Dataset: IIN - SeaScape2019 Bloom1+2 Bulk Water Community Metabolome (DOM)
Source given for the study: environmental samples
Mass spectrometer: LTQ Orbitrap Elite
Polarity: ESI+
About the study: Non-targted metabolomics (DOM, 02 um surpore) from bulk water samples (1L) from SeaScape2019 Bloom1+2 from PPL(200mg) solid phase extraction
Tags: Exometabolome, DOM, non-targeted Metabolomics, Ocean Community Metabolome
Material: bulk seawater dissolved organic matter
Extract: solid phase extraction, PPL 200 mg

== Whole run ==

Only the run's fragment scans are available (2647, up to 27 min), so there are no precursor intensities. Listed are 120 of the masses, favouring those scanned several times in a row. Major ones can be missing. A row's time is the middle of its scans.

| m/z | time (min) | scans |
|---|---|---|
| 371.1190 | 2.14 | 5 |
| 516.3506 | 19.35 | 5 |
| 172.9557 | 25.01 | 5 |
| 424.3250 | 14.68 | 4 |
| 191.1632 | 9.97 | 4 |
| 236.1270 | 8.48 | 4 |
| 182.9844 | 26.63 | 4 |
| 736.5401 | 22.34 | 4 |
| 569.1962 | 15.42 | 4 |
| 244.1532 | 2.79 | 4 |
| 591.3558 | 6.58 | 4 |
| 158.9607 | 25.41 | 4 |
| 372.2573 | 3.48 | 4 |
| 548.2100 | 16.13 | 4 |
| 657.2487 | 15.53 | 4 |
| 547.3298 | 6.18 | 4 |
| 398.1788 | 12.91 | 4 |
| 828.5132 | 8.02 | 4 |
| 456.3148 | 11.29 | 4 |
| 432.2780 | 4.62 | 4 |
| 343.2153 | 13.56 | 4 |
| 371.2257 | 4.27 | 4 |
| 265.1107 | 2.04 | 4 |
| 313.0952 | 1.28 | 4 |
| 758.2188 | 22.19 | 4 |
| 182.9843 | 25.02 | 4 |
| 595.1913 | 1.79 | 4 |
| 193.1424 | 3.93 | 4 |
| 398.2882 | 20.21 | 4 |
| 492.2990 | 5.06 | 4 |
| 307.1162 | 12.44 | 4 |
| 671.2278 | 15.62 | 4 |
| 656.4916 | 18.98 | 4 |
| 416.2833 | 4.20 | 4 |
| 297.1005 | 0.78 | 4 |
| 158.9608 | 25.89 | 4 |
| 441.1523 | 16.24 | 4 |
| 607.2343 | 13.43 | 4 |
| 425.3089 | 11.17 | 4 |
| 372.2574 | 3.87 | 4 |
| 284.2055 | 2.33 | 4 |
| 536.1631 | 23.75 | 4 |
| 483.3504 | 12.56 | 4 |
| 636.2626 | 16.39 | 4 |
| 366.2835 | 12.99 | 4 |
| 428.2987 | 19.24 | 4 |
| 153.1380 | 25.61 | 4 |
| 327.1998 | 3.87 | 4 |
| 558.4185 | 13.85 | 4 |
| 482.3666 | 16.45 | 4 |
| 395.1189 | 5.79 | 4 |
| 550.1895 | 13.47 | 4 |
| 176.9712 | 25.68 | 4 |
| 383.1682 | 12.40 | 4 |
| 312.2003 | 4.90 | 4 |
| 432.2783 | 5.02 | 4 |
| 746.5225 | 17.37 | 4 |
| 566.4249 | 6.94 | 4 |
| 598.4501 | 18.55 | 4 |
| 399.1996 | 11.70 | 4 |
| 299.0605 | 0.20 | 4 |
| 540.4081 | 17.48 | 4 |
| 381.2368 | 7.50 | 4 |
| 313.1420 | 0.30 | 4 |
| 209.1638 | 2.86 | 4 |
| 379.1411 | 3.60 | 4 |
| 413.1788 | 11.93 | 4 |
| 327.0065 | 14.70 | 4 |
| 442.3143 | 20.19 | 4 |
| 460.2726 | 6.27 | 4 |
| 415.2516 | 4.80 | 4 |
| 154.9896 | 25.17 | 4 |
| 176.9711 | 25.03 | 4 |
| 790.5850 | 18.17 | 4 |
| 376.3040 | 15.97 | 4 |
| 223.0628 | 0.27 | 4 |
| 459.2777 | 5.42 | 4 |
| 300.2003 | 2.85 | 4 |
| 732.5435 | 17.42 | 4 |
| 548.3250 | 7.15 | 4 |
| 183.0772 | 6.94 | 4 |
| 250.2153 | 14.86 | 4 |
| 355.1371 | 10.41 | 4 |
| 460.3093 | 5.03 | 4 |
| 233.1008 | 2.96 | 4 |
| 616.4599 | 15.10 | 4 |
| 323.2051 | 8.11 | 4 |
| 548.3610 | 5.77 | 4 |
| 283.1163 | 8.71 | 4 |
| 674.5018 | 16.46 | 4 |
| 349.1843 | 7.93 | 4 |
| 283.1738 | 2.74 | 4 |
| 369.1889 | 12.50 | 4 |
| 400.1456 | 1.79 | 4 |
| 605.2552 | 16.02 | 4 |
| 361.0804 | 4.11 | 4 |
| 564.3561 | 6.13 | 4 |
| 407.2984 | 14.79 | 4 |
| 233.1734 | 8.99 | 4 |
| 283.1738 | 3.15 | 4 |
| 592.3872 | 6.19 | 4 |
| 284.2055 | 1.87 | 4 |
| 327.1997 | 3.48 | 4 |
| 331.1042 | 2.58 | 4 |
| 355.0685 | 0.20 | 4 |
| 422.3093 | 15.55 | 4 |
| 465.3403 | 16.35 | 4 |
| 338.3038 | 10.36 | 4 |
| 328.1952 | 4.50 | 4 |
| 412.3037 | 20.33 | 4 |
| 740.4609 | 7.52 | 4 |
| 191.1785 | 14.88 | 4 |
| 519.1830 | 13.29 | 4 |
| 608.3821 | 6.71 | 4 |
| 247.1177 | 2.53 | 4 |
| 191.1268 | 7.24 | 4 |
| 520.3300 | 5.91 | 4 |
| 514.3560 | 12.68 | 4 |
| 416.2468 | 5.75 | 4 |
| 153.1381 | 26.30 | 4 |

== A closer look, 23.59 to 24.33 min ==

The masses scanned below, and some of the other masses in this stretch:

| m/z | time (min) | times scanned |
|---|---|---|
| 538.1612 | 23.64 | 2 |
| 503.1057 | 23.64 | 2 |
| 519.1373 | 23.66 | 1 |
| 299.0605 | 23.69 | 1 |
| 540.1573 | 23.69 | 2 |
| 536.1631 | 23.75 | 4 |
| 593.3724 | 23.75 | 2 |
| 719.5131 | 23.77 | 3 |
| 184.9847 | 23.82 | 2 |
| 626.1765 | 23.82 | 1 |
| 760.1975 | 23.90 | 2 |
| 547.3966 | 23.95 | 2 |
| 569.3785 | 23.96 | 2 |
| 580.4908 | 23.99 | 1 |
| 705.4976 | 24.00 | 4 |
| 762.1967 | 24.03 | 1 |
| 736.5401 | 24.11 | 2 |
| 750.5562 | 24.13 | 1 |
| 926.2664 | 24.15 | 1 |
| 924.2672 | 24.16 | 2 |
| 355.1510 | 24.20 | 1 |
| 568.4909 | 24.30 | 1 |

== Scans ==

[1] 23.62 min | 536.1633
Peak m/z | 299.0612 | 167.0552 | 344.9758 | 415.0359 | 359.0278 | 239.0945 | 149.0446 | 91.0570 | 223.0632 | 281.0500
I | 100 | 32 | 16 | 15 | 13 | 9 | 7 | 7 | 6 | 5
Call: Likely siloxane background ion. Estimated probability 0.95.

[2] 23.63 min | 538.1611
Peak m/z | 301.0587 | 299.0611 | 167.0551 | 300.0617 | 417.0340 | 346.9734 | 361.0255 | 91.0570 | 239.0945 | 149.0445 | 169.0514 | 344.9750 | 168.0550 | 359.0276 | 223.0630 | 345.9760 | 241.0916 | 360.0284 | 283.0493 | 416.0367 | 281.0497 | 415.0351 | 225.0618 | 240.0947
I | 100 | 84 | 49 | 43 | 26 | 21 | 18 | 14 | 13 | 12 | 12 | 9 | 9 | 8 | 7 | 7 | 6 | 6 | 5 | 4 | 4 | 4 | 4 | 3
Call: Fragments with one fitting formula: 168.0550 C10H6N3+, 149.0445 C5H9O5+.

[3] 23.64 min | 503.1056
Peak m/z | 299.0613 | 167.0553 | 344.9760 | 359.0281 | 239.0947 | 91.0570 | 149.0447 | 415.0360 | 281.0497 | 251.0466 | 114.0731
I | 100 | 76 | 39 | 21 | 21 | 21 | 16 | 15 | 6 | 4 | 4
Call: Likely siloxane background ion. Estimated probability 0.95.

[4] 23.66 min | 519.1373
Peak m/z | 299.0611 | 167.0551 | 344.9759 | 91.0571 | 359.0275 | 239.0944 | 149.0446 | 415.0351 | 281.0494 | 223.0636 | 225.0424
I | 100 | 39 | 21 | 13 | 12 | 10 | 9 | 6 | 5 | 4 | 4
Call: Likely siloxane background ion. Estimated probability 0.95.

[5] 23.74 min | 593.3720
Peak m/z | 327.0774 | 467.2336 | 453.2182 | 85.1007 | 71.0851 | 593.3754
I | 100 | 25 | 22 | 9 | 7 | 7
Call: Fragments with one fitting formula: 85.1007 C6H13+, 71.0851 C5H11+. Candidate ion formulas, none certain: C37H54O4P+, score 0.45.

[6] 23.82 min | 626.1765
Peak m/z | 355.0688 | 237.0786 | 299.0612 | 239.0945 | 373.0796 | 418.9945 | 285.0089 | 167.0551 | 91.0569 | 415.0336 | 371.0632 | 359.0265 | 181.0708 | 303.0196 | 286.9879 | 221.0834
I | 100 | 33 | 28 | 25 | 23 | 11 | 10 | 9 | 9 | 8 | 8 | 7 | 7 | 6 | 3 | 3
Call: Likely siloxane background ion. Estimated probability 0.95.

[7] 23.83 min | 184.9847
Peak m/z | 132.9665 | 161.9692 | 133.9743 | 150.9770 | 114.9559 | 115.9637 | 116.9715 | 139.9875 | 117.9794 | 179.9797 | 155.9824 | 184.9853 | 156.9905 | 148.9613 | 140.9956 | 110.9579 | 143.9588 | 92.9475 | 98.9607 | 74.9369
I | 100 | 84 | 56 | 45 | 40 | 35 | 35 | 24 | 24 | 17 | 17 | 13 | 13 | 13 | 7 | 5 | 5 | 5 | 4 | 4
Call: Likely inorganic or metal-containing ion. Estimated probability 0.80.

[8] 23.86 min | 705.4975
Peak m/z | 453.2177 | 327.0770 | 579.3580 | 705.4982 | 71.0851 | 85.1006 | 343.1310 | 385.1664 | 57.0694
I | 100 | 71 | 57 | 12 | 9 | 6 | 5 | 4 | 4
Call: Tentative composition C45H70O4P+. Estimated probability 0.67.
Peaks: 705.4982: C45H70O4P+ precursor; 579.3580: C36H52O4P+; 453.2177: C27H34O4P+; 327.0770: C18H16O4P+; 85.1006: C6H13+; 71.0851: C5H11+
Possible structures for C45H69O4P [M+H]+ (probability): tris(2-nonylphenyl) phosphate, CCCCCCCCCc1ccccc1OP(=O)(Oc1ccccc1CCCCCCCCC)Oc1ccccc1CCCCCCCCC (0.09); tris[2-(7-methyloctyl)phenyl] phosphate, CC(C)CCCCCCc1ccccc1OP(=O)(Oc1ccccc1CCCCCCC(C)C)Oc1ccccc1CCCCCCC(C)C (0.07); tris(4-nonylphenyl) phosphate, CCCCCCCCCc1ccc(OP(=O)(Oc2ccc(CCCCCCCCC)cc2)Oc2ccc(CCCCCCCCC)cc2)cc1 (0.07); CCCCCCC(C)(C)c1ccc(OP(=O)(Oc2ccc(C(C)(C)CCCCCC)cc2)Oc2ccc(C(C)(C)CCCCCC)cc2)cc1 (in silico) (0.04); something else (0.73)

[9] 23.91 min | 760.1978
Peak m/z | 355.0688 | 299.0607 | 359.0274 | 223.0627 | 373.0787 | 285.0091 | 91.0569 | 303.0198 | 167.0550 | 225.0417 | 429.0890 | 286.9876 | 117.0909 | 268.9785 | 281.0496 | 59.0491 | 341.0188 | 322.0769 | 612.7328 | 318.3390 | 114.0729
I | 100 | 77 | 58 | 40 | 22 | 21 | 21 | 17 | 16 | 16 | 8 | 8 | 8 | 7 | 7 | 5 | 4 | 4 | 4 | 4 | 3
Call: Likely siloxane background ion. Estimated probability 0.95.

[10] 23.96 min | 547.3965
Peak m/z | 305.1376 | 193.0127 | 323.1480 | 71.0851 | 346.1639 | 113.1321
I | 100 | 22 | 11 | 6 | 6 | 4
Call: Likely formula C33H54O6 ([M+H]+, ion C33H55O6+). Estimated probability 0.97. Likely class: Benzene and substituted derivatives.
Peaks: 323.1480: C17H23O6+; 305.1376: C17H21O5+; 193.0127: C9H5O5+; 113.1321: C8H17+; 71.0851: C5H11+

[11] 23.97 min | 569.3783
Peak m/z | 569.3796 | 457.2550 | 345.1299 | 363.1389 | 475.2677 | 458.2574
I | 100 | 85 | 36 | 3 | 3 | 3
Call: Appears at about the same time as scan 10, and together they fit one molecule, C33H54O6, as [M+H]+ there and [M+Na]+ here. Likely Tris(2-ethylhexyl)trimellitate, CCCCC(CC)COC(=O)c1ccc(C(=O)OCC(CC)CCCC)c(C(=O)OCC(CC)CCCC)c1 or a close isomer (C33H54O6, [M+Na]+). Estimated probability 0.76. Likely class: Benzene and substituted derivatives. A better scan would help confirm this.
Peaks: 569.3796: C33H54NaO6+ precursor; 457.2550: C25H38NaO6+; 345.1299: C17H22NaO6+

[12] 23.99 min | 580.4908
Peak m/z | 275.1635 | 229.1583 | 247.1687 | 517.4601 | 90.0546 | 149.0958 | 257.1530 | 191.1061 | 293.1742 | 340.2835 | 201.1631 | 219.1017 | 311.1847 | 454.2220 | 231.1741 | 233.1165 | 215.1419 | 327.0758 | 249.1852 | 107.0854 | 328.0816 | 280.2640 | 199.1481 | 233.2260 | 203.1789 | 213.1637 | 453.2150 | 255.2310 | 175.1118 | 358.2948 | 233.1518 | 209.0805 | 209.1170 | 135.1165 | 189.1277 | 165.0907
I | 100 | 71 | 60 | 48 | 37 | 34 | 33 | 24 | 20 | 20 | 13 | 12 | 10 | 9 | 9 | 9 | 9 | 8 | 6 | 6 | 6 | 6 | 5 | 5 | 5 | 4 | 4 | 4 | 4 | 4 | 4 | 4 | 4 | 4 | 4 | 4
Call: Tentative composition C35H66NO5+. Estimated probability 0.67.
Peaks: 517.4601: C34H61O3+; 358.2948: C20H40NO4+; 340.2835: C20H38NO3+; 311.1847: C17H27O5+; 293.1742: C17H25O4+; 275.1635: C17H23O3+; 257.1530: C17H21O2+; 255.2310: C16H31O2+; 249.1852: C16H25O2+; 247.1687: C16H23O2+; 233.2260: C17H29+; 233.1165: C14H17O3+; 231.1741: C16H23O+; 229.1583: C16H21O+; 219.1017: C13H15O3+; 215.1419: C15H19O+; 213.1637: C16H21+; 203.1789: C15H23+; 201.1631: C15H21+; 199.1481: C15H19+; 191.1061: C12H15O2+; 175.1118: C12H15O+; 149.0958: C10H13O+; 107.0854: C8H11+; 90.0546: C3H8NO2+

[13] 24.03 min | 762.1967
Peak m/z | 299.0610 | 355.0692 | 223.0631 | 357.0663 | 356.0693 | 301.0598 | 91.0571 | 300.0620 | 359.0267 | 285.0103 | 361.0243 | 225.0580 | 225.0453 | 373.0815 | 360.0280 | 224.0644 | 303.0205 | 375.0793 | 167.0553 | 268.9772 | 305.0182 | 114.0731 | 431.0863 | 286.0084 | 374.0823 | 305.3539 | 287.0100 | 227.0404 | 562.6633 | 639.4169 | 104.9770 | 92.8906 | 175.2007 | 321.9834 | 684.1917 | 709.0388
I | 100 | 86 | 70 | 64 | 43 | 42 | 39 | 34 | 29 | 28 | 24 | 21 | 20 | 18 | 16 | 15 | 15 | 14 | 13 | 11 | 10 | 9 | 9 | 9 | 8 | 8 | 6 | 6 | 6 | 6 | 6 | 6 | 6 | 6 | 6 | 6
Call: Likely siloxane background ion. Estimated probability 0.95.

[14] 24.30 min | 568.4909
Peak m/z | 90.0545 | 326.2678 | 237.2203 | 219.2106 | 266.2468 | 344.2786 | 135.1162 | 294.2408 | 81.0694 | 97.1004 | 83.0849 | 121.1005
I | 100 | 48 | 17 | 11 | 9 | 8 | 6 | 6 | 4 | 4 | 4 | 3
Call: Composition C34H66NO5+; not identified further. Estimated probability 1.00. Likely class: Carboxylic acids and derivatives.
Peaks: 344.2786: C19H38NO4+; 326.2678: C19H36NO3+; 266.2468: C17H32NO+; 237.2203: C16H29O+; 219.2106: C16H27+; 135.1162: C10H15+; 90.0545: C3H8NO2+

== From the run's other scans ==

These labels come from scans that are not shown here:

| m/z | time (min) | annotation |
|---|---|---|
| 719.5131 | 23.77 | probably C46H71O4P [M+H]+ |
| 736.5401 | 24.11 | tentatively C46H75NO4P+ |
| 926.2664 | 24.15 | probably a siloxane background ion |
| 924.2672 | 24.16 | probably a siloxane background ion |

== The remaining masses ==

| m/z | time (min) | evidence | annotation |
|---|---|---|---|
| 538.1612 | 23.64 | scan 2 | unknown |
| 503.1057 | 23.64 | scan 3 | probably a siloxane background ion |
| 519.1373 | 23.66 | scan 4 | probably a siloxane background ion |
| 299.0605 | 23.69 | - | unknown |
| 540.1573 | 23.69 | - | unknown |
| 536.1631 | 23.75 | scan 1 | probably a siloxane background ion |
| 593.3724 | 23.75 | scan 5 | unknown |
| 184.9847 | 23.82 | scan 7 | probably an inorganic or metal-containing ion |
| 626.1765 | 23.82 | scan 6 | probably a siloxane background ion |
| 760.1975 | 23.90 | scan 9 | probably a siloxane background ion |
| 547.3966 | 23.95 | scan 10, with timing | probably [M+H]+ of the molecule that gives 569.3785 (likely Tris(2-ethylhexyl)trimellitate or an isomer), usually a lab contaminant |
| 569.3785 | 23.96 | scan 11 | likely Tris(2-ethylhexyl)trimellitate or an isomer, C33H54O6 [M+Na]+, usually a lab contaminant |
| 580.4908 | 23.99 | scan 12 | tentatively C35H66NO5+ |
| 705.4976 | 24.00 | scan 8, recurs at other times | tentatively C45H70O4P+ (perhaps background, or a peak's tail) |
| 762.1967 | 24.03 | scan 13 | probably a siloxane background ion |
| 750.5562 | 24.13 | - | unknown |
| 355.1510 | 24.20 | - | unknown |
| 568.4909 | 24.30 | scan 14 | C34H66NO5+ |

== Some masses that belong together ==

- At 23.96 min, 2 masses probably come from one molecule, likely Tris(2-ethylhexyl)trimellitate or an isomer (C33H54O6), usually a lab contaminant: 569.3785 [M+Na]+ and 547.3966 [M+H]+.